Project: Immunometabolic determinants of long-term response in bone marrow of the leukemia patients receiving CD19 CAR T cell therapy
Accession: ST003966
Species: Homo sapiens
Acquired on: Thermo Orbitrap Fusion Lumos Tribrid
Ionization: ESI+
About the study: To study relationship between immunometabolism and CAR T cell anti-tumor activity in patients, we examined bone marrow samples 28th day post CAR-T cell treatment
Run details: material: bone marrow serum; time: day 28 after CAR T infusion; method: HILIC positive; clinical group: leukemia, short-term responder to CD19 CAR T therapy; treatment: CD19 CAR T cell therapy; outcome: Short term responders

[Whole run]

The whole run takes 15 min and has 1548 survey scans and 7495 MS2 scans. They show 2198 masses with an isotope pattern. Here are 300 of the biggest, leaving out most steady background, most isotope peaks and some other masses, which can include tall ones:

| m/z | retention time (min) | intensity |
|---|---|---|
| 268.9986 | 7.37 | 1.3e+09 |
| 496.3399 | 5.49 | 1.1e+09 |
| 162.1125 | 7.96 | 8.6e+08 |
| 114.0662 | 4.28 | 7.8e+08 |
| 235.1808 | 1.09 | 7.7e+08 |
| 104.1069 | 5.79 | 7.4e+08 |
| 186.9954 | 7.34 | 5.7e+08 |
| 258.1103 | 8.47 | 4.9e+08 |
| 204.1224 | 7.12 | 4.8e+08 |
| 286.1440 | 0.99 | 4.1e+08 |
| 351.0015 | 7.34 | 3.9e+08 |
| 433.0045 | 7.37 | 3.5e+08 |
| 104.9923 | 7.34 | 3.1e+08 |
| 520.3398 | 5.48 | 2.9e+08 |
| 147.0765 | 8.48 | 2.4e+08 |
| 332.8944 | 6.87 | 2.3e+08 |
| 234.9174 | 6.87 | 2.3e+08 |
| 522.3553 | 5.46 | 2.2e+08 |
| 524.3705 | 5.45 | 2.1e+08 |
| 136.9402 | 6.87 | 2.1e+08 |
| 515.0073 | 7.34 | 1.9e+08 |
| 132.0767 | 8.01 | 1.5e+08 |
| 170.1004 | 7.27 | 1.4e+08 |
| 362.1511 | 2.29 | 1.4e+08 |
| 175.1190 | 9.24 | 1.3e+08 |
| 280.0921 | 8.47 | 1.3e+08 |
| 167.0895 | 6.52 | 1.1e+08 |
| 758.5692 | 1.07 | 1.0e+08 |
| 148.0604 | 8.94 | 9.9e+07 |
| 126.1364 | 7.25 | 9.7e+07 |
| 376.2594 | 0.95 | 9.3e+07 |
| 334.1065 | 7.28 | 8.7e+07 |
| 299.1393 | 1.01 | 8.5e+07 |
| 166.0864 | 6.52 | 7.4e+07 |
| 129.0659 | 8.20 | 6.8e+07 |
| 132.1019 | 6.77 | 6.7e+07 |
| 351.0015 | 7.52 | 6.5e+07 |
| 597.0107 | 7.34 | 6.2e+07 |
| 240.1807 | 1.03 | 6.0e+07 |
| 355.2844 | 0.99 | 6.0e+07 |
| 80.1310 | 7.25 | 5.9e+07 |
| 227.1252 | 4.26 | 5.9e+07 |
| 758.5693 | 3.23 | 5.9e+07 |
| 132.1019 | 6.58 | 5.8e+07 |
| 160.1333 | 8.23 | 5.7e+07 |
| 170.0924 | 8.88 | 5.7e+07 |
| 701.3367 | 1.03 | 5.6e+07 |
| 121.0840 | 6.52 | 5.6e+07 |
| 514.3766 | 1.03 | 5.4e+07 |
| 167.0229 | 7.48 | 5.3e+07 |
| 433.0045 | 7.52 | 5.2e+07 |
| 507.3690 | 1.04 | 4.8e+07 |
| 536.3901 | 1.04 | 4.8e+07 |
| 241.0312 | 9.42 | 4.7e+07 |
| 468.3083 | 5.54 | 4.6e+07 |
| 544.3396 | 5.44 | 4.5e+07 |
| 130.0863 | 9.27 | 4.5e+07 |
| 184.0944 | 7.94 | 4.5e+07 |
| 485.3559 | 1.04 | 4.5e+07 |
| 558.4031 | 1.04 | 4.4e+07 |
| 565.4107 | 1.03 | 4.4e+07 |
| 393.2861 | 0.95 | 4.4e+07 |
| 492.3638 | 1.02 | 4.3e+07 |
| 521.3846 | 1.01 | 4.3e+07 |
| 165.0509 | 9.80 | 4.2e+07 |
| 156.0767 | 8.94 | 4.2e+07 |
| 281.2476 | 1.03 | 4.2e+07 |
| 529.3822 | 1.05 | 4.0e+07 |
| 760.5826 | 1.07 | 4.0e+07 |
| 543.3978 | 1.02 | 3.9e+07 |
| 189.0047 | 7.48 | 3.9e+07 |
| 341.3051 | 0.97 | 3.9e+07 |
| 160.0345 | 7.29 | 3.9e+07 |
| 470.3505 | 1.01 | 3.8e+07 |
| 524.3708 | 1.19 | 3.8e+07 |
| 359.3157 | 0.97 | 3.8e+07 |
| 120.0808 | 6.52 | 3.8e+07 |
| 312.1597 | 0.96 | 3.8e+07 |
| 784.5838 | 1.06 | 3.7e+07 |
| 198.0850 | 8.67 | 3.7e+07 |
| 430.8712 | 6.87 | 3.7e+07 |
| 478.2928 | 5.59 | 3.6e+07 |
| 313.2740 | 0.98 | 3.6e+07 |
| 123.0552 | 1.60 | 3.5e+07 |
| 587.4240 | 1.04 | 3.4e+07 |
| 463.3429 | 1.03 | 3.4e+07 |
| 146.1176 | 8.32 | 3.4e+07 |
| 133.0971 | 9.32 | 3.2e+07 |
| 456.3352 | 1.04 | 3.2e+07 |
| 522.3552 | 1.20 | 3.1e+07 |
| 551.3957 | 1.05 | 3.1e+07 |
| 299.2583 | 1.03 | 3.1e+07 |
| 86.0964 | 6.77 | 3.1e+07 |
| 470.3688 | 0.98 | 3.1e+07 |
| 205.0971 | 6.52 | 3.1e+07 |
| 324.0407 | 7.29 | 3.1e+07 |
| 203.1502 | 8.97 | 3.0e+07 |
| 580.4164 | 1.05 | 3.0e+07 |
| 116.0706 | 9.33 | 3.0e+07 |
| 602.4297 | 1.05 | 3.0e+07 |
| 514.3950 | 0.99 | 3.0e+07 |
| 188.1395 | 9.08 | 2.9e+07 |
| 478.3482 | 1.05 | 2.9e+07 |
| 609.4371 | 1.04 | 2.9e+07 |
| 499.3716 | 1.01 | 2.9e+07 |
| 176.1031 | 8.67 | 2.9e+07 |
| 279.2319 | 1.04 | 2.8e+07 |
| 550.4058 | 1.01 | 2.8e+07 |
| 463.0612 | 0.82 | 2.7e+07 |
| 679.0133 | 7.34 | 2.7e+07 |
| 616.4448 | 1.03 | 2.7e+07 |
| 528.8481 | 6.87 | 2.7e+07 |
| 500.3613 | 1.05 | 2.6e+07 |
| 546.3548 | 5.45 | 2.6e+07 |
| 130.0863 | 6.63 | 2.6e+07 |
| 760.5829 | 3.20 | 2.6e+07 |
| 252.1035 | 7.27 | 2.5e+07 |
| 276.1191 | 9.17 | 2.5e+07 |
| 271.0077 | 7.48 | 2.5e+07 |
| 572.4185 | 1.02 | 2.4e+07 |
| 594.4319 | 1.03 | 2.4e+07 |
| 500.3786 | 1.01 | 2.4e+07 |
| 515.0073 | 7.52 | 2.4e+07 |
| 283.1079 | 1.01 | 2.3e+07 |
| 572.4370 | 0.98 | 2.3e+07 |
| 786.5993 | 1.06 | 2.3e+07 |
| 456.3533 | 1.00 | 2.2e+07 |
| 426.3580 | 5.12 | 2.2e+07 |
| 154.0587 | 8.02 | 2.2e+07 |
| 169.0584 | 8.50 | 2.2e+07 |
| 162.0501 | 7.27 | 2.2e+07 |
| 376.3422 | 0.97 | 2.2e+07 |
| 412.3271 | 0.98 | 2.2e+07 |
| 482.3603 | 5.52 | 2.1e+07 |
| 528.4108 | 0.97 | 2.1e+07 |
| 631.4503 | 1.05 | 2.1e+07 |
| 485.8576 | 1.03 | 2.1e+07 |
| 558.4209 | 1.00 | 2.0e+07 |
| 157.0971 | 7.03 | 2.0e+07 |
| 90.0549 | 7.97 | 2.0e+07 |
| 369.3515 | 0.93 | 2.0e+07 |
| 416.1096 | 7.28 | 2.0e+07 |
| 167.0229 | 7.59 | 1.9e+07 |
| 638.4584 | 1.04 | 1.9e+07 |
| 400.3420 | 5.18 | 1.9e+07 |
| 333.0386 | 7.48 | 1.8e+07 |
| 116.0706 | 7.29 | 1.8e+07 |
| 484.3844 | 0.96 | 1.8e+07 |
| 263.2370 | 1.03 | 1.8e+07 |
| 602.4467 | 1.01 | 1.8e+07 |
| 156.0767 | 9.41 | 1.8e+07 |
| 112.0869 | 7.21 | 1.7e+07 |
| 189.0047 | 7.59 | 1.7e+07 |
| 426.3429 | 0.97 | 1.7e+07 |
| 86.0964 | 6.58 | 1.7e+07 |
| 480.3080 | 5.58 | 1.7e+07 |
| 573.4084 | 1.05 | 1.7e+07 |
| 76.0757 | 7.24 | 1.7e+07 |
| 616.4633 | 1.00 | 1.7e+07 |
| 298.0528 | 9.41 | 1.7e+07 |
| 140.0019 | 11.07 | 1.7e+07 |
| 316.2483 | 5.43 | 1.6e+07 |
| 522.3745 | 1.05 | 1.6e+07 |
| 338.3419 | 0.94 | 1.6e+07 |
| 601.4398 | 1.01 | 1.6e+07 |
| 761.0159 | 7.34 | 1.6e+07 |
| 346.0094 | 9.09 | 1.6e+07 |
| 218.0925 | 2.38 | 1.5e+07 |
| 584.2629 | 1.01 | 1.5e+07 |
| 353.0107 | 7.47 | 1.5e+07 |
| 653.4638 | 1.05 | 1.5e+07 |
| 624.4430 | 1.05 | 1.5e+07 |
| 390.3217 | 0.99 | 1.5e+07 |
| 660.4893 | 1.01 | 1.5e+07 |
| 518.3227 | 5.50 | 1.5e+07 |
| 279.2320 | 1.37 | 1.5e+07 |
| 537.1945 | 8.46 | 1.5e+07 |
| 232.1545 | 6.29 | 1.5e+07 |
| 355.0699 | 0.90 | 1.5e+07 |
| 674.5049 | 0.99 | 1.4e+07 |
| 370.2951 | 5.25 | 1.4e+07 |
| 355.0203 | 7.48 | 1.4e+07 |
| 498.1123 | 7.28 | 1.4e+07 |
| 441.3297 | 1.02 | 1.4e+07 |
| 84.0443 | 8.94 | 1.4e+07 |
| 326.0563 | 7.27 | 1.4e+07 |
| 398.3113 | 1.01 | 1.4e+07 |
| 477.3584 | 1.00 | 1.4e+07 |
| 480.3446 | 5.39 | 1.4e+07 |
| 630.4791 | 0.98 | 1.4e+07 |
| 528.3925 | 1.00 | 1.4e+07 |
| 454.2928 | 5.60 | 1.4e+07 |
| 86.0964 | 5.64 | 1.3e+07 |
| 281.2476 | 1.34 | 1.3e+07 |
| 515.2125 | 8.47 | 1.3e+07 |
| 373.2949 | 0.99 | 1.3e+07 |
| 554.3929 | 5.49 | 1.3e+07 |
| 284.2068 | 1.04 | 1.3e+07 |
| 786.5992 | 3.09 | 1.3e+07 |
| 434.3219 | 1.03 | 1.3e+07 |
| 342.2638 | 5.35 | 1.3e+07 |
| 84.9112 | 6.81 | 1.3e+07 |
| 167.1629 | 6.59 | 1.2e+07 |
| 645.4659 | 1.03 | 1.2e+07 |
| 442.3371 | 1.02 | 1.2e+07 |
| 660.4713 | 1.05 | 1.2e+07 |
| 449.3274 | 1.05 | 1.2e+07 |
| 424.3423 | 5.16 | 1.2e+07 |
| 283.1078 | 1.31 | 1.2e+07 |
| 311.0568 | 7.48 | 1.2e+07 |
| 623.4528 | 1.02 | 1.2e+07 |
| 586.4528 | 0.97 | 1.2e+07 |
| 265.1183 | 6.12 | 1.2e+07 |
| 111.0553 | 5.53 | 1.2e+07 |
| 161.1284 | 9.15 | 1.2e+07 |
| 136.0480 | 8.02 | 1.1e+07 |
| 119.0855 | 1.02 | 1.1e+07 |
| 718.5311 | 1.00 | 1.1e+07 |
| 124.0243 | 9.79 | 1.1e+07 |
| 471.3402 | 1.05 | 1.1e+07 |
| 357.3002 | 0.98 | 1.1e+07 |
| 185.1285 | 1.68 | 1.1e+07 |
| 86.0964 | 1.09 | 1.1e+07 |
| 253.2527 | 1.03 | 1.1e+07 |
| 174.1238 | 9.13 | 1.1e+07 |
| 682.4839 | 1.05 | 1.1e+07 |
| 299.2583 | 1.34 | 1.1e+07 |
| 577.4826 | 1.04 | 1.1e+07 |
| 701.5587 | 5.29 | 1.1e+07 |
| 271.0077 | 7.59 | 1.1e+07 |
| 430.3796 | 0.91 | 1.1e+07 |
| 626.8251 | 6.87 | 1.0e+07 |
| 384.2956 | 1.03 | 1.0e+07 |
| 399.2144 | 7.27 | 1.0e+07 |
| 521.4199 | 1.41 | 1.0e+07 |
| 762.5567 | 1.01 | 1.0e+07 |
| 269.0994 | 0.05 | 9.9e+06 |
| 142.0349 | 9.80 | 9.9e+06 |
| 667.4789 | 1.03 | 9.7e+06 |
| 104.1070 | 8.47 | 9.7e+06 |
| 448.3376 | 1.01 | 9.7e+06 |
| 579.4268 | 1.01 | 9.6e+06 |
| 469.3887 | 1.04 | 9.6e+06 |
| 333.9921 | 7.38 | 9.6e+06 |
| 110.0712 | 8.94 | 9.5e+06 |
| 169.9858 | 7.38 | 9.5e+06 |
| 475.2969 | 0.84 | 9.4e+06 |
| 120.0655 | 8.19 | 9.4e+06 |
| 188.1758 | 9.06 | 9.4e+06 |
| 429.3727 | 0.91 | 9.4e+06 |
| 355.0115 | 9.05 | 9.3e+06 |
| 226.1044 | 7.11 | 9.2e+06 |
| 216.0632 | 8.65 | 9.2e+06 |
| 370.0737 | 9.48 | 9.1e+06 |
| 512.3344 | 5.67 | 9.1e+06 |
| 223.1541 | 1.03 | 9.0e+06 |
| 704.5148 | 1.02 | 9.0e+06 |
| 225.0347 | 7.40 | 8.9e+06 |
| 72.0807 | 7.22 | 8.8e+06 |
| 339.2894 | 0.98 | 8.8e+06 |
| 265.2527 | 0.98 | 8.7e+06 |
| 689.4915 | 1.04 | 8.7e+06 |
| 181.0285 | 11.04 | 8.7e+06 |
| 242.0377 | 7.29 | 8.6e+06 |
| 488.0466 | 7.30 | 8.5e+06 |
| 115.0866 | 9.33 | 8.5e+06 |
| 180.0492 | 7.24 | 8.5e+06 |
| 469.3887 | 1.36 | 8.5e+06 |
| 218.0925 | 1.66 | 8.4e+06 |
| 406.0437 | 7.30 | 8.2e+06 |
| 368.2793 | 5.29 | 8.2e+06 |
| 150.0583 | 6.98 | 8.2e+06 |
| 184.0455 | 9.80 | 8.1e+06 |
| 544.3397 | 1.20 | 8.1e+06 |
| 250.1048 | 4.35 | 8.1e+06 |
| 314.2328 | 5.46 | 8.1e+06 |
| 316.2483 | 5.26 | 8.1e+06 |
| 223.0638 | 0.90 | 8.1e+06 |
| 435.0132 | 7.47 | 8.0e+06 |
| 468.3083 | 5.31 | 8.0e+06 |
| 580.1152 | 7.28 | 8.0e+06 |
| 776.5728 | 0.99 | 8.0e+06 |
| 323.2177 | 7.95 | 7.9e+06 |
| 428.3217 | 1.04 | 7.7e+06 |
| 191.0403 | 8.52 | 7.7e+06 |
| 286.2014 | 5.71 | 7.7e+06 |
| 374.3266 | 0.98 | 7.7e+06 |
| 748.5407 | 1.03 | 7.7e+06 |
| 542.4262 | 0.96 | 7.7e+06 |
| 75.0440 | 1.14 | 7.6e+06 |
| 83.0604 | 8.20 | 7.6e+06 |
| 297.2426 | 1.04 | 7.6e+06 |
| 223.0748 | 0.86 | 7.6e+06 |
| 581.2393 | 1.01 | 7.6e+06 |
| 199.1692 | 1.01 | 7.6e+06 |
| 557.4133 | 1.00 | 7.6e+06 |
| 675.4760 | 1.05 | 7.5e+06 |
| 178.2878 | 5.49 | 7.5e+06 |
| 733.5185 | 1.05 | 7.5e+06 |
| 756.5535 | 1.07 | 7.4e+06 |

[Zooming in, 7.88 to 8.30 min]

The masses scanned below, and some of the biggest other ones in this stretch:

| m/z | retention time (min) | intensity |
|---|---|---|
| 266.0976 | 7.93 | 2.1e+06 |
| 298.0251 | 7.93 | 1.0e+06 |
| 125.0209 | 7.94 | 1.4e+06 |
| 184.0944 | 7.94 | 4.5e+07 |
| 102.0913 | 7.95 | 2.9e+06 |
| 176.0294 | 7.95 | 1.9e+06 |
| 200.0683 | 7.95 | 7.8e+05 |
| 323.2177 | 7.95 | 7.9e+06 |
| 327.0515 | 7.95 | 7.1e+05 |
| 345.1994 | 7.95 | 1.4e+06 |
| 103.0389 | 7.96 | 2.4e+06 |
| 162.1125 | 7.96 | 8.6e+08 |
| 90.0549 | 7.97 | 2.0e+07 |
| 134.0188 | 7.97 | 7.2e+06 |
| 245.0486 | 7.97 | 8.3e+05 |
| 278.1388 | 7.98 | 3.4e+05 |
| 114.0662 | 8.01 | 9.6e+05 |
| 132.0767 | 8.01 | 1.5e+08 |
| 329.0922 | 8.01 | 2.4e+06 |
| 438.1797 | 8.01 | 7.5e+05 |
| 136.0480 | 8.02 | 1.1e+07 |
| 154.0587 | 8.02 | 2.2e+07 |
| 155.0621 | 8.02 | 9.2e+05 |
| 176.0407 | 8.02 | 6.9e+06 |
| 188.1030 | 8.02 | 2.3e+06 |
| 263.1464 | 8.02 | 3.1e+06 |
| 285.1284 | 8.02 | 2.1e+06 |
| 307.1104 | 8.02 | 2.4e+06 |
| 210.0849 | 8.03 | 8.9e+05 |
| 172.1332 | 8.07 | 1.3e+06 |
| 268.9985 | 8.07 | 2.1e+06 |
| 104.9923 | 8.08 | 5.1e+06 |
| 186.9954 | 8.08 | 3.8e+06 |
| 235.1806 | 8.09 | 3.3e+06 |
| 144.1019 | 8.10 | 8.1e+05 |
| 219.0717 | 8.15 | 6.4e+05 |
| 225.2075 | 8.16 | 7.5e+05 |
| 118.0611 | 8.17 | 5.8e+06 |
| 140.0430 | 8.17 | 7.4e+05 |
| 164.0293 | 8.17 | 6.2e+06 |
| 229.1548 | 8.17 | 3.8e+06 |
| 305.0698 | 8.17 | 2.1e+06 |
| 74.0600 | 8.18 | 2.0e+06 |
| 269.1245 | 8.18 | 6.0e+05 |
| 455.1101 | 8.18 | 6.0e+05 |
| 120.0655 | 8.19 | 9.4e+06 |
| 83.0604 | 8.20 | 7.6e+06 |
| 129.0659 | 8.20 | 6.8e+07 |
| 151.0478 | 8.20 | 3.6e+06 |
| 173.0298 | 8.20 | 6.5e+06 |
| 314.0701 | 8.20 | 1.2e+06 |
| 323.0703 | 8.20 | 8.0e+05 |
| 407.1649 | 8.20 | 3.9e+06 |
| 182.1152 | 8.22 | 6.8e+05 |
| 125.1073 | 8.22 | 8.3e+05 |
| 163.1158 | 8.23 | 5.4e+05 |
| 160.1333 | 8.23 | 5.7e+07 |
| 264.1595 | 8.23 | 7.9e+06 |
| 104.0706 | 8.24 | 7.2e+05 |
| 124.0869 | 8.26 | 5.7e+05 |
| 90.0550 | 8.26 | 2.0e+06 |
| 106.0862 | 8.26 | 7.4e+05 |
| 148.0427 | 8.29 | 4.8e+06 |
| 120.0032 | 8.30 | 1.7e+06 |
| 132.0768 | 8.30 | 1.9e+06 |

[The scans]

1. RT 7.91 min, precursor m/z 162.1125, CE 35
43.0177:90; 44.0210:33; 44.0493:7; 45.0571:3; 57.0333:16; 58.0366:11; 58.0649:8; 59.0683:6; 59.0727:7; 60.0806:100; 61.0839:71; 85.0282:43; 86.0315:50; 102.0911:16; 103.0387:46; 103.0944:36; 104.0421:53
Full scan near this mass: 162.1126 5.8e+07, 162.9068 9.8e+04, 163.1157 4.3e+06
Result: The ion is C7H16NO3+. Confidence 1.00. Class: Organonitrogen compounds.
Peaks: 43.0177 = C2H3O+; 44.0493 = C2H6N+; 57.0333 = C3H5O+; 58.0649 = C3H8N+; 60.0806 = C3H10N+; 85.0282 = C4H5O2+; 102.0911 = C5H12NO+ loss of C2H4O2; 103.0387 = C4H7O3+ loss of C3H9N

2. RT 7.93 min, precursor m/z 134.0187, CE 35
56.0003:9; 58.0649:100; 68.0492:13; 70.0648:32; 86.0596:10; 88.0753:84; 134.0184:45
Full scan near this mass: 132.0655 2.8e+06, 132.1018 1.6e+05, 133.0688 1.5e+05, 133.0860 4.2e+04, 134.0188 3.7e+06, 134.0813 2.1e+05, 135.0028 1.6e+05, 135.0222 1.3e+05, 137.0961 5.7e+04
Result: No annotation.

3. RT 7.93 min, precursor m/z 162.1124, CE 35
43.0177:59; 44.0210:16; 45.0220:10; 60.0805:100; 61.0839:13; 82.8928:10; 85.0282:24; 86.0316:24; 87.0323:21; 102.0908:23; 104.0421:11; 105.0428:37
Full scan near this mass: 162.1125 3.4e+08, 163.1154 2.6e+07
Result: The ion is C7H16NO3+. Confidence 1.00.
Peaks: 43.0177 = C2H3O+; 60.0805 = C3H10N+; 85.0282 = C4H5O2+; 102.0908 = C5H12NO+ loss of C2H4O2

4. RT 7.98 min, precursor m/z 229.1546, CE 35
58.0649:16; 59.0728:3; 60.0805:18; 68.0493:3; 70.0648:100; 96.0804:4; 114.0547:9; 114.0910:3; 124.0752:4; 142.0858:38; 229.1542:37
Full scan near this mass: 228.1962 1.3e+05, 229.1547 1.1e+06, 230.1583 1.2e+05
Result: The ion is C11H21N2O3+. Confidence 0.99. Class: Carboxylic acids and derivatives.
Peaks: 58.0649 = C3H8N+; 60.0805 = C3H10N+; 70.0648 = C4H8N+; 114.0547 = C5H8NO2+; 142.0858 = C7H12NO2+ loss of C4H9NO; 229.1542 = precursor

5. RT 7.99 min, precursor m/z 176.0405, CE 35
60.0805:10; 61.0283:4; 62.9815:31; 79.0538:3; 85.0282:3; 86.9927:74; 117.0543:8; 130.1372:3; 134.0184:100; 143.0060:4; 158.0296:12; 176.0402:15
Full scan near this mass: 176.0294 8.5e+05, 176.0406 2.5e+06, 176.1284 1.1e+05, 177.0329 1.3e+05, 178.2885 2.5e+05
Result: Precursor loses H2O to 158.0296.

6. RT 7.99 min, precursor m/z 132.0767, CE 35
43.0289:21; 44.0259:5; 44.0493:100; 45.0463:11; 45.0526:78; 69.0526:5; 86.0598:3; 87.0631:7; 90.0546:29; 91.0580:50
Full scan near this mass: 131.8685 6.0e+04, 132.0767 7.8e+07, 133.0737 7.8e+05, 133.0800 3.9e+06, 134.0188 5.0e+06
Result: Tentatively Creatine, CN(CC(=O)O)C(=N)N (C4H9N3O2, [M+H]+). Confidence 0.51.
Peaks: 44.0493 = C2H6N+ loss of C2H4N2O2; 90.0546 = C3H8NO2+ loss of CH2N2
Chance of each structure for C4H9N3O2 [M+H]+: Creatine, CN(CC(=O)O)C(=N)N (51%); 2-carbamimidamidopropanoic acid, CC(NC(=N)N)C(=O)O (5%); other (44%)

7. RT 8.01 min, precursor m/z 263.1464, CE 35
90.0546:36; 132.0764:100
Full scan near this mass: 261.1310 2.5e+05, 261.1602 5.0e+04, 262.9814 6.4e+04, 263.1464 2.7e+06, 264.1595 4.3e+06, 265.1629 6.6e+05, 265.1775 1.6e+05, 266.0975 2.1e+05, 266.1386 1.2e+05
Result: Appears at about the same time as scan 6, and together they fit one molecule, C4H9N3O2, as [M+H]+ there and [2M+H]+ here. [2M+H]+ of C4H9N3O2, probably Creatine, CN(CC(=O)O)C(=N)N. Another ion of the same compound would help confirm this. Confidence 0.85.
Peaks: 90.0546 = C3H8NO2+; 132.0764 = C4H10N3O2+

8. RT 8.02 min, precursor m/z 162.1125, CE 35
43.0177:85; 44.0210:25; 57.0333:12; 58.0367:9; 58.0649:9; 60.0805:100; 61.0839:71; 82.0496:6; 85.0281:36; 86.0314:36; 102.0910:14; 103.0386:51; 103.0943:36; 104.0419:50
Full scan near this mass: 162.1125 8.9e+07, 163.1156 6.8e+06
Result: The ion is C7H16NO3+. Confidence 1.00.
Peaks: 43.0177 = C2H3O+; 57.0333 = C3H5O+; 58.0649 = C3H8N+; 60.0805 = C3H10N+; 85.0281 = C4H5O2+; 102.0910 = C5H12NO+ loss of C2H4O2; 103.0386 = C4H7O3+ loss of C3H9N

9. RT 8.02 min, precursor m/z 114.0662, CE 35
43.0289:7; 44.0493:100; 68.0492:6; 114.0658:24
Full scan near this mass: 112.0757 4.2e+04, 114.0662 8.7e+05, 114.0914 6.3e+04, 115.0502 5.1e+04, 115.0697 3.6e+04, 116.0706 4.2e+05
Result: Tentatively Creatinine, CN1CC(=O)NC1=N or a related isomer (C4H7N3O, [M+H]+). Confidence 0.70.
Peaks: 44.0493 = C2H6N+ loss of C2H2N2O; 114.0658 = precursor
Chance of each structure for C4H7N3O [M+H]+: Creatinine, CN1CC(=O)NC1=N (35%); other (65%)

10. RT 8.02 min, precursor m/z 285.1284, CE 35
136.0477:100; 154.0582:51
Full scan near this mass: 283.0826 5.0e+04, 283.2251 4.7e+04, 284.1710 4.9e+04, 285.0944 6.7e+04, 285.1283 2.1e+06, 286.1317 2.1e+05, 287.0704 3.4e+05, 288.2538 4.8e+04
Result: Comes out with scan 7, and together they fit one molecule, C4H9N3O2, as [2M+H]+ there and [2M+Na]+ here. That would make the ion C8H18N6NaO4+.
Peaks: 136.0477 = C4H7N3NaO+; 154.0582 = C4H9N3NaO2+

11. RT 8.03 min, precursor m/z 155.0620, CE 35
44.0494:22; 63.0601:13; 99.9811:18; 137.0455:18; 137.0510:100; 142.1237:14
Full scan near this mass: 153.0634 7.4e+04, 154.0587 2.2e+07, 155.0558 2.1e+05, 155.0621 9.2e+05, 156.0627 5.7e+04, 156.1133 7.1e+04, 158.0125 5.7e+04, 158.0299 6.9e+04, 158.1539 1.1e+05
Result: The ion is C4H9N3NaO2+. The selected precursor is its M+1 isotope peak.

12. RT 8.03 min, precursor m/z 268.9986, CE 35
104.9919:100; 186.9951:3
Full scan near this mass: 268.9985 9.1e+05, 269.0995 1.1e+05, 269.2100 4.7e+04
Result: Reads as salt cluster ion (C6H9O6Na4+). A better scan would help confirm this. Confidence 0.95.

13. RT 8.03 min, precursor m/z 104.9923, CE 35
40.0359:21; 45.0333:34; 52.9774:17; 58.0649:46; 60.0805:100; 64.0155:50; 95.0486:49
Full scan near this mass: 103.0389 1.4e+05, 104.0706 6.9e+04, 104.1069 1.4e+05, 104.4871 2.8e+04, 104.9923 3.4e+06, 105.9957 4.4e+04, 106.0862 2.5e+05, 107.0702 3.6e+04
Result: No annotation.

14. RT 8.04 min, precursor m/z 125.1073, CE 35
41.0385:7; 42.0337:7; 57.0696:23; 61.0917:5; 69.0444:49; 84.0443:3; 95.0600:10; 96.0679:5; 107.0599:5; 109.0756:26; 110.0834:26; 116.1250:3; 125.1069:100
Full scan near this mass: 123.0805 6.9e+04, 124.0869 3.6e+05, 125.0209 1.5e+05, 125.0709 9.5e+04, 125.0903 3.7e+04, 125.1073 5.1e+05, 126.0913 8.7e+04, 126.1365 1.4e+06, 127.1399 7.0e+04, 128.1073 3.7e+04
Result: The ion is C7H13N2+. Confidence 1.00.
Peaks: 41.0385 = C3H5+ loss of C4H8N2; 42.0337 = C2H4N+ loss of C5H9N; 57.0696 = C4H9+ loss of C3H4N2; 69.0444 = C3H5N2+ loss of C4H8; 95.0600 = C5H7N2+ loss of C2H6; 109.0756 = C6H9N2+ loss of CH4; 125.1069 = precursor

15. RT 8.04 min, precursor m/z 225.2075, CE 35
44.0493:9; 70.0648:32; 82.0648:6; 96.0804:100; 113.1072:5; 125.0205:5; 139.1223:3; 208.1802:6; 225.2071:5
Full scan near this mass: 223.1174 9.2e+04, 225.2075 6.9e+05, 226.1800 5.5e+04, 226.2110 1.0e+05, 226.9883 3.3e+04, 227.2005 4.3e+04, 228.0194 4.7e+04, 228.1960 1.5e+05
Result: Likely formula C12H24N4 ([M+H]+, ion C12H25N4+). Confidence 0.91.
Peaks: 44.0493 = C2H6N+; 70.0648 = C4H8N+; 82.0648 = C5H8N+; 96.0804 = C6H10N+; 113.1072 = C6H13N2+; 208.1802 = C12H22N3+ loss of NH3; 225.2071 = precursor
Chance of each structure for C12H24N4 [M+H]+: CC1CC2NC(C)NC3NC(C)CC(N1)C23 (16%); 5,12-dimethyl-1,4,8,11-tetrazacyclotetradeca-4,11-diene, CC1=NCCNCCC(C)=NCCNCC1 (8%); CC1CC2NC(C)CC3NC(C)CC(N1)N32 (7%); other (69%)

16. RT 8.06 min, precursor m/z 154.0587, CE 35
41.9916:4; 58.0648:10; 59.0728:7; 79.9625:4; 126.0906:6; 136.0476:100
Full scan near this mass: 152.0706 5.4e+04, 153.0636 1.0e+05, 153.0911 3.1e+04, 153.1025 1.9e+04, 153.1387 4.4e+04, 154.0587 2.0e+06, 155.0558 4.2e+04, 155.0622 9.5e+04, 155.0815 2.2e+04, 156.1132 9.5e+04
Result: Elutes with scan 7, and together they fit one molecule, C4H9N3O2, as [2M+H]+ there and [M+Na]+ here. [M+Na]+ of C4H9N3O2, probably Creatine, CN(CC(=O)O)C(=N)N. Confidence 0.72.
Peaks: 58.0648 = C3H8N+ loss of CHN2NaO2; 136.0476 = C4H7N3NaO+ loss of H2O
Chance of each structure for C4H9N3O2 [M+Na]+: Creatine, CN(CC(=O)O)C(=N)N (72%); other (28%)

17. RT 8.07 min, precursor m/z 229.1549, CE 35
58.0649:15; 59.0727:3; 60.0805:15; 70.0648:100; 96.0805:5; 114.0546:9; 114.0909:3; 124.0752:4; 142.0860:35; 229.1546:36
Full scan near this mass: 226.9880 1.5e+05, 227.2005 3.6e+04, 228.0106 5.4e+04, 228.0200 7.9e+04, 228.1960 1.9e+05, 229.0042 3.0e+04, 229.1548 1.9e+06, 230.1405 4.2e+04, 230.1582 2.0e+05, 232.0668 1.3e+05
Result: The ion is C11H21N2O3+. Confidence 0.99.
Peaks: 58.0649 = C3H8N+; 60.0805 = C3H10N+; 70.0648 = C4H8N+; 96.0805 = C6H10N+; 114.0546 = C5H8NO2+; 124.0752 = C7H10NO+; 142.0860 = C7H12NO2+ loss of C4H9NO; 229.1546 = precursor

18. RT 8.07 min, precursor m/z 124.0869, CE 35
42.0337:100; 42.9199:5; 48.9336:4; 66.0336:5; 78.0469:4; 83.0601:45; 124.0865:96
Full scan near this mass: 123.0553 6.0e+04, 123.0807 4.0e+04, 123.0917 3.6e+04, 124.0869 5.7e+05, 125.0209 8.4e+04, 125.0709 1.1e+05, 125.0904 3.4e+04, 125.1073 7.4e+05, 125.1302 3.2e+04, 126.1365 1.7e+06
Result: The ion is C6H10N3+. Confidence 0.98.
Peaks: 42.0337 = C2H4N+ loss of C4H6N2; 66.0336 = C4H4N+ loss of C2H6N2; 83.0601 = C4H7N2+ loss of C2H3N; 124.0865 = precursor

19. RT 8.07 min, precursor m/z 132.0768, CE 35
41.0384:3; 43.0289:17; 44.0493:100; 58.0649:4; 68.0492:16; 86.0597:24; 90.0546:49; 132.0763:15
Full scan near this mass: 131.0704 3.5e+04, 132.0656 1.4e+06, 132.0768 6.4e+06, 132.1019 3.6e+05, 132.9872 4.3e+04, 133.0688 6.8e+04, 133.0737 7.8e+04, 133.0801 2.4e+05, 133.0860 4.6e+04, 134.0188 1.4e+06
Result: Elutes with scan 7, and together they fit one molecule, C4H9N3O2, as [2M+H]+ there and [M+H]+ here. Putatively Creatine (C4H9N3O2, [M+H]+): CN(CC(=O)O)C(=N)N.
Peaks: 44.0493 = C2H6N+ loss of C2H4N2O2; 90.0546 = C3H8NO2+ loss of CH2N2; 132.0763 = precursor

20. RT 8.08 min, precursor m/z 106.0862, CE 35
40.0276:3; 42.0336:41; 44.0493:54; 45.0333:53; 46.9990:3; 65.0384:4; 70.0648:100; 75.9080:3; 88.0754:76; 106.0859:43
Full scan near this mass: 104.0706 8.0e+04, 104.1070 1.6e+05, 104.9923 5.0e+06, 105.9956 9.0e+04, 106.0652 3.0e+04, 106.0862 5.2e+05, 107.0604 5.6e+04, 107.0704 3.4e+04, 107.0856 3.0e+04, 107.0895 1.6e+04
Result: Level 2: Diethanolamine | C4H11NO2 | [M+H]+ | OCCNCCO.
Peaks: 42.0336 = C2H4N+; 44.0493 = C2H6N+ loss of C2H6O2; 45.0333 = C2H5O+ loss of C2H7NO; 70.0648 = C4H8N+ loss of 2 H2O; 88.0754 = C4H10NO+ loss of H2O; 106.0859 = precursor

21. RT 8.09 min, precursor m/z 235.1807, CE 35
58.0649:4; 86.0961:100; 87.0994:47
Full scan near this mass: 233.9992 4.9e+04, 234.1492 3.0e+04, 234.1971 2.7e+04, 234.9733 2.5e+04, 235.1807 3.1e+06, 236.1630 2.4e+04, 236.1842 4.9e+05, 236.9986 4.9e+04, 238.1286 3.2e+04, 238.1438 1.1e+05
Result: Likely formula C14H22N2O ([M+H]+, ion C14H23N2O+). Confidence 0.99.
Peaks: 86.0961 = C5H12N+

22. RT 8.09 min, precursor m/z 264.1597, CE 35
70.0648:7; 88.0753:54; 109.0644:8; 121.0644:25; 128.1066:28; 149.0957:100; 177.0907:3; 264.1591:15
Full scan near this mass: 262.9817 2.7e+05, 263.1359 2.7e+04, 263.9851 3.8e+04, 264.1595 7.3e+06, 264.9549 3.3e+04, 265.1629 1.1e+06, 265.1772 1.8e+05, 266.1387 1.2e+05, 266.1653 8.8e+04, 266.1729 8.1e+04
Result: The ion is C15H22NO3+. Confidence 1.00.
Peaks: 70.0648 = C4H8N+; 88.0753 = C4H10NO+; 109.0644 = C7H9O+; 121.0644 = C8H9O+; 128.1066 = C7H14NO+; 149.0957 = C10H13O+; 264.1591 = precursor

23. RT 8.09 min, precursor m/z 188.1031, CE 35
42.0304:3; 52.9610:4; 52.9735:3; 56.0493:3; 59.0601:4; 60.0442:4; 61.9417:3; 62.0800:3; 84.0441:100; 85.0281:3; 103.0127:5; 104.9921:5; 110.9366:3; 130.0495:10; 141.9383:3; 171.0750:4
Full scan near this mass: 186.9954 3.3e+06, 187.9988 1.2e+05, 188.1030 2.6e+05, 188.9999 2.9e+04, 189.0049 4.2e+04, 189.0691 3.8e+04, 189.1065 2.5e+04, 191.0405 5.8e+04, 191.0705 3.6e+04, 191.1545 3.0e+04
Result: Likely formula C7H13N3O3 ([M+H]+, ion C7H14N3O3+). Confidence 0.95. Class: Carboxylic acids and derivatives.
Peaks: 59.0601 = C2H7N2+; 84.0441 = C4H6NO+; 103.0127 = C2H3N2O3+ loss of C5H11N; 130.0495 = C5H8NO3+ loss of C2H6N2; 171.0750 = C7H11N2O3+ loss of NH3
Chance of each structure for C7H13N3O3 [M+H]+: CC(=N)NC(=O)CCC(N)C(=O)O (in silico) (16%); 5-amino-2-(1-aminoethylideneamino)-5-oxopentanoic acid, CC(N)=NC(CCC(N)=O)C(=O)O (6%); N-acetyl-2-aminopentanediamide, CC(=O)NC(=O)C(N)CCC(N)=O (5%); CC(=O)NC(CCC(=N)N)C(=O)O (in silico) (4%); other (69%)

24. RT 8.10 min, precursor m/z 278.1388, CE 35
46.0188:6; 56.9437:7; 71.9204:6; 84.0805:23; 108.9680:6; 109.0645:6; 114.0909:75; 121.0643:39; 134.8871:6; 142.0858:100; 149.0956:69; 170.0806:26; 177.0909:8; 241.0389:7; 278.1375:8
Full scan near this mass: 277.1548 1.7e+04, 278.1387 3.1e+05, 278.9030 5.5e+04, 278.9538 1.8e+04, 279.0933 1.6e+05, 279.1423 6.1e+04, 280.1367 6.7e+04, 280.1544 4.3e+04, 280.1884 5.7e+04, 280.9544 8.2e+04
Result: Likely formula C15H19NO4 ([M+H]+, ion C15H20NO4+). Confidence 0.96. Class: Carboxylic acids and derivatives.
Peaks: 84.0805 = C5H10N+; 109.0645 = C7H9O+; 114.0909 = C6H12NO+; 121.0643 = C8H9O+; 142.0858 = C7H12NO2+; 149.0956 = C10H13O+; 170.0806 = C8H12NO3+; 177.0909 = C11H13O2+; 278.1375 = precursor

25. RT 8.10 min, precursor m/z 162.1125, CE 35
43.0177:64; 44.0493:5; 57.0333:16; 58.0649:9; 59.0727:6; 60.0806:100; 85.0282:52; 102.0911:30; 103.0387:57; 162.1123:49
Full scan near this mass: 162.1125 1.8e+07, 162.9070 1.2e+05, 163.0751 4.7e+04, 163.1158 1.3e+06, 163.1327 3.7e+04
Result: The ion is C7H16NO3+. Confidence 1.00.
Peaks: 43.0177 = C2H3O+; 44.0493 = C2H6N+; 57.0333 = C3H5O+; 58.0649 = C3H8N+; 60.0806 = C3H10N+; 85.0282 = C4H5O2+; 102.0911 = C5H12NO+ loss of C2H4O2; 103.0387 = C4H7O3+ loss of C3H9N; 162.1123 = precursor

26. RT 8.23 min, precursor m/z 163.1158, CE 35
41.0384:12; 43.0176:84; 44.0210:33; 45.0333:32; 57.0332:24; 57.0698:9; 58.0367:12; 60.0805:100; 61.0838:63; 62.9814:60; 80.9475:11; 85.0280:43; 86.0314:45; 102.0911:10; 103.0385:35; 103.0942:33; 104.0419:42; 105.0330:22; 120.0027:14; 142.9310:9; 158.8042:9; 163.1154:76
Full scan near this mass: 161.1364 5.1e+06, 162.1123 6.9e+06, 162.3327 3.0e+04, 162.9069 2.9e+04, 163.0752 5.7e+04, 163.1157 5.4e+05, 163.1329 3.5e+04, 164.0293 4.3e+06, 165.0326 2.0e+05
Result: The ion is C7H16NO3+. The selected precursor is its M+1 isotope peak.

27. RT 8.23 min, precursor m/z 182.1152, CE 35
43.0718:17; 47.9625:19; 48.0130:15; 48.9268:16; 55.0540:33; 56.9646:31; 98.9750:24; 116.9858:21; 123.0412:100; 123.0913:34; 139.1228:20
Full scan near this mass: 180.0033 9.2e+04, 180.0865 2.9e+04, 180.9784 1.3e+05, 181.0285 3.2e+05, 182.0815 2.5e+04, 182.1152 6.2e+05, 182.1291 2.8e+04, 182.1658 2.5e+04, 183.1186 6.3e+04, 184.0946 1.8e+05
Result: The ion is C8H17NNaO2+. Another ion of the same compound would help confirm this. Much of the strong signal is not assigned to this ion.

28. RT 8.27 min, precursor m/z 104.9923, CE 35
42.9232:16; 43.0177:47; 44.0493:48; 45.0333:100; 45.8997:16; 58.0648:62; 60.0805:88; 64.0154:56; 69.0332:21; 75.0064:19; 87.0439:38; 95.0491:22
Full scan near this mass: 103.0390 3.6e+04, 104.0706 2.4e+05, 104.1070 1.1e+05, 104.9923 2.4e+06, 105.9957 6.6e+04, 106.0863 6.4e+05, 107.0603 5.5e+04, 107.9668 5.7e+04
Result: No confident match or formula.

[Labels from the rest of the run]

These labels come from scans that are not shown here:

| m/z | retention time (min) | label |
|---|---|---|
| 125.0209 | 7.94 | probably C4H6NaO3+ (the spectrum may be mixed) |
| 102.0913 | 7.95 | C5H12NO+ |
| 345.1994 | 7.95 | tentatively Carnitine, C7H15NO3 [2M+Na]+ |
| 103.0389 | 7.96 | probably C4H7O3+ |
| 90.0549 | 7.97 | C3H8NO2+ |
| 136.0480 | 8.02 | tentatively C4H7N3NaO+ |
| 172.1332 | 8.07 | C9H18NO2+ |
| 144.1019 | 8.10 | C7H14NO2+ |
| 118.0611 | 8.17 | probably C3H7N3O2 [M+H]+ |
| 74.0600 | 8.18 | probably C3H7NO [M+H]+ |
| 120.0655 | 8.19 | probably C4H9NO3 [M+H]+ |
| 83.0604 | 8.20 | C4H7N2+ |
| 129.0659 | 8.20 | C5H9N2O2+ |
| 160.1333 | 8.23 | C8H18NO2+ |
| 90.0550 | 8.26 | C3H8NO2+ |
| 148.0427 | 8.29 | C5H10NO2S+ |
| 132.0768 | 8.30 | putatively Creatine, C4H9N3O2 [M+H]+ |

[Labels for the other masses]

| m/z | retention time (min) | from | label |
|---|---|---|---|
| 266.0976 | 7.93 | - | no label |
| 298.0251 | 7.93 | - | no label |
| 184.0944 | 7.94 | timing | probably [M+Na]+ of the molecule that gives 345.1994 (tentatively Carnitine) |
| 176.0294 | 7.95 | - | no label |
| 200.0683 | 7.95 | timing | probably [M+K]+ of the molecule that gives 345.1994 (tentatively Carnitine) |
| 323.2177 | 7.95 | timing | probably [2M+H]+ of the molecule that gives 345.1994 (tentatively Carnitine) |
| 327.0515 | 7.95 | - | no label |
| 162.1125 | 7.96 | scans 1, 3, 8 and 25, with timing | probably [M+H]+ of the molecule that gives 345.1994 (tentatively Carnitine) |
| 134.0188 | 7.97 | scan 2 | no label |
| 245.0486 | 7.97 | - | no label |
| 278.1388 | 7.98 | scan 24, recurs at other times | probably C15H19NO4 [M+H]+ (perhaps background, or a peak's tail) |
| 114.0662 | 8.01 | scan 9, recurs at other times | tentatively Creatinine or an isomer, C4H7N3O [M+H]+ (perhaps background, or a peak's tail) |
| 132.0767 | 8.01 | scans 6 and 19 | putatively Creatine, C4H9N3O2 [M+H]+ |
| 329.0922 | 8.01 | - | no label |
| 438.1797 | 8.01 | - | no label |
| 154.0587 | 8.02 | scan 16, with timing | probably [M+Na]+ of the molecule that gives 132.0767 (putatively Creatine) |
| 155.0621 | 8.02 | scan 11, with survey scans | probably an isotope peak of 154.0587 |
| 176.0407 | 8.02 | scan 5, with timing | probably [M+2Na-H]+ of the molecule that gives 132.0767 (putatively Creatine) |
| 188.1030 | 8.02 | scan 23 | probably C7H13N3O3 [M+H]+ |
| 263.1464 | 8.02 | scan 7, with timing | probably [2M+H]+ of the molecule that gives 132.0767 (putatively Creatine) |
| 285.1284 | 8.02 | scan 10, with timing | probably [2M+Na]+ of the molecule that gives 132.0767 (putatively Creatine) |
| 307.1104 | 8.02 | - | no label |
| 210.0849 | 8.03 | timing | probably [M+Na]+ of the molecule that gives 188.1030 (C7H13N3O3) |
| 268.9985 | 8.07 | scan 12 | probably a salt cluster ion |
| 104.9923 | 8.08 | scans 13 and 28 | no label |
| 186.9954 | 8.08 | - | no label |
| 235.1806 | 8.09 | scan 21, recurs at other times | probably C14H22N2O [M+H]+ (perhaps background, or a peak's tail) |
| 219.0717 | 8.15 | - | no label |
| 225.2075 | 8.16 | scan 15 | probably C12H24N4 [M+H]+ |
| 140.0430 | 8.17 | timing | probably [M+Na]+ of the molecule that gives 118.0611 (C3H7N3O2) |
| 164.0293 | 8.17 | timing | probably [M+2Na-H]+ of the molecule that gives 120.0655 (C4H9NO3) |
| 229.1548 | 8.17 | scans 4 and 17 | C11H21N2O3+ |
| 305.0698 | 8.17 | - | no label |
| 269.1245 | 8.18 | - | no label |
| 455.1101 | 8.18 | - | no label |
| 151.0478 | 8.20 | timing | probably [M+Na]+ of the molecule that gives 129.0659 (C5H8N2O2) |
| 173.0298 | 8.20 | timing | probably [M+2Na-H]+ of the molecule that gives 129.0659 (C5H8N2O2) |
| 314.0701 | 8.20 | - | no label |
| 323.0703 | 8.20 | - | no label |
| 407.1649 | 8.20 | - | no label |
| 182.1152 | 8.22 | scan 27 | probably C8H17NNaO2+ (the spectrum may be mixed) |
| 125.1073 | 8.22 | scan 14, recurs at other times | C7H13N2+ (perhaps background, or a peak's tail) |
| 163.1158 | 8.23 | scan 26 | perhaps an isotope peak of C7H16NO3+ |
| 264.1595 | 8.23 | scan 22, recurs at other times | C15H22NO3+ (perhaps background, or a peak's tail) |
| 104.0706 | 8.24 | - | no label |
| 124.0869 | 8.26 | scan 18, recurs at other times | C6H10N3+ (perhaps background, or a peak's tail) |
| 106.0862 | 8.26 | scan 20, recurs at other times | putatively Diethanolamine, C4H11NO2 [M+H]+, usually a lab contaminant (perhaps background, or a peak's tail) |
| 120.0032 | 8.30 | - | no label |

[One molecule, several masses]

- At 7.95 min, 5 masses probably come from one molecule, tentatively Carnitine (C7H15NO3): 345.1994 [2M+Na]+, 162.1125 [M+H]+, 184.0944 [M+Na]+, 200.0683 [M+K]+ and 323.2177 [2M+H]+.
- At 8.01 min, 5 masses probably come from one molecule, putatively Creatine (C4H9N3O2): 132.0767 [M+H]+, 154.0587 [M+Na]+, 176.0407 [M+2Na-H]+, 263.1464 [2M+H]+ and 285.1284 [2M+Na]+.
- At 8.02 min, 2 masses probably come from one molecule, C7H13N3O3: 188.1030 [M+H]+ and 210.0849 [M+Na]+.
- At 8.17 min, 2 masses probably come from one molecule, C3H7N3O2: 118.0611 [M+H]+ and 140.0430 [M+Na]+.
- At 8.19 min, 2 masses probably come from one molecule, C4H9NO3: 120.0655 [M+H]+ and 164.0293 [M+2Na-H]+.
- At 8.20 min, 3 masses probably come from one molecule, C5H8N2O2: 129.0659 [M+H]+, 151.0478 [M+Na]+ and 173.0298 [M+2Na-H]+.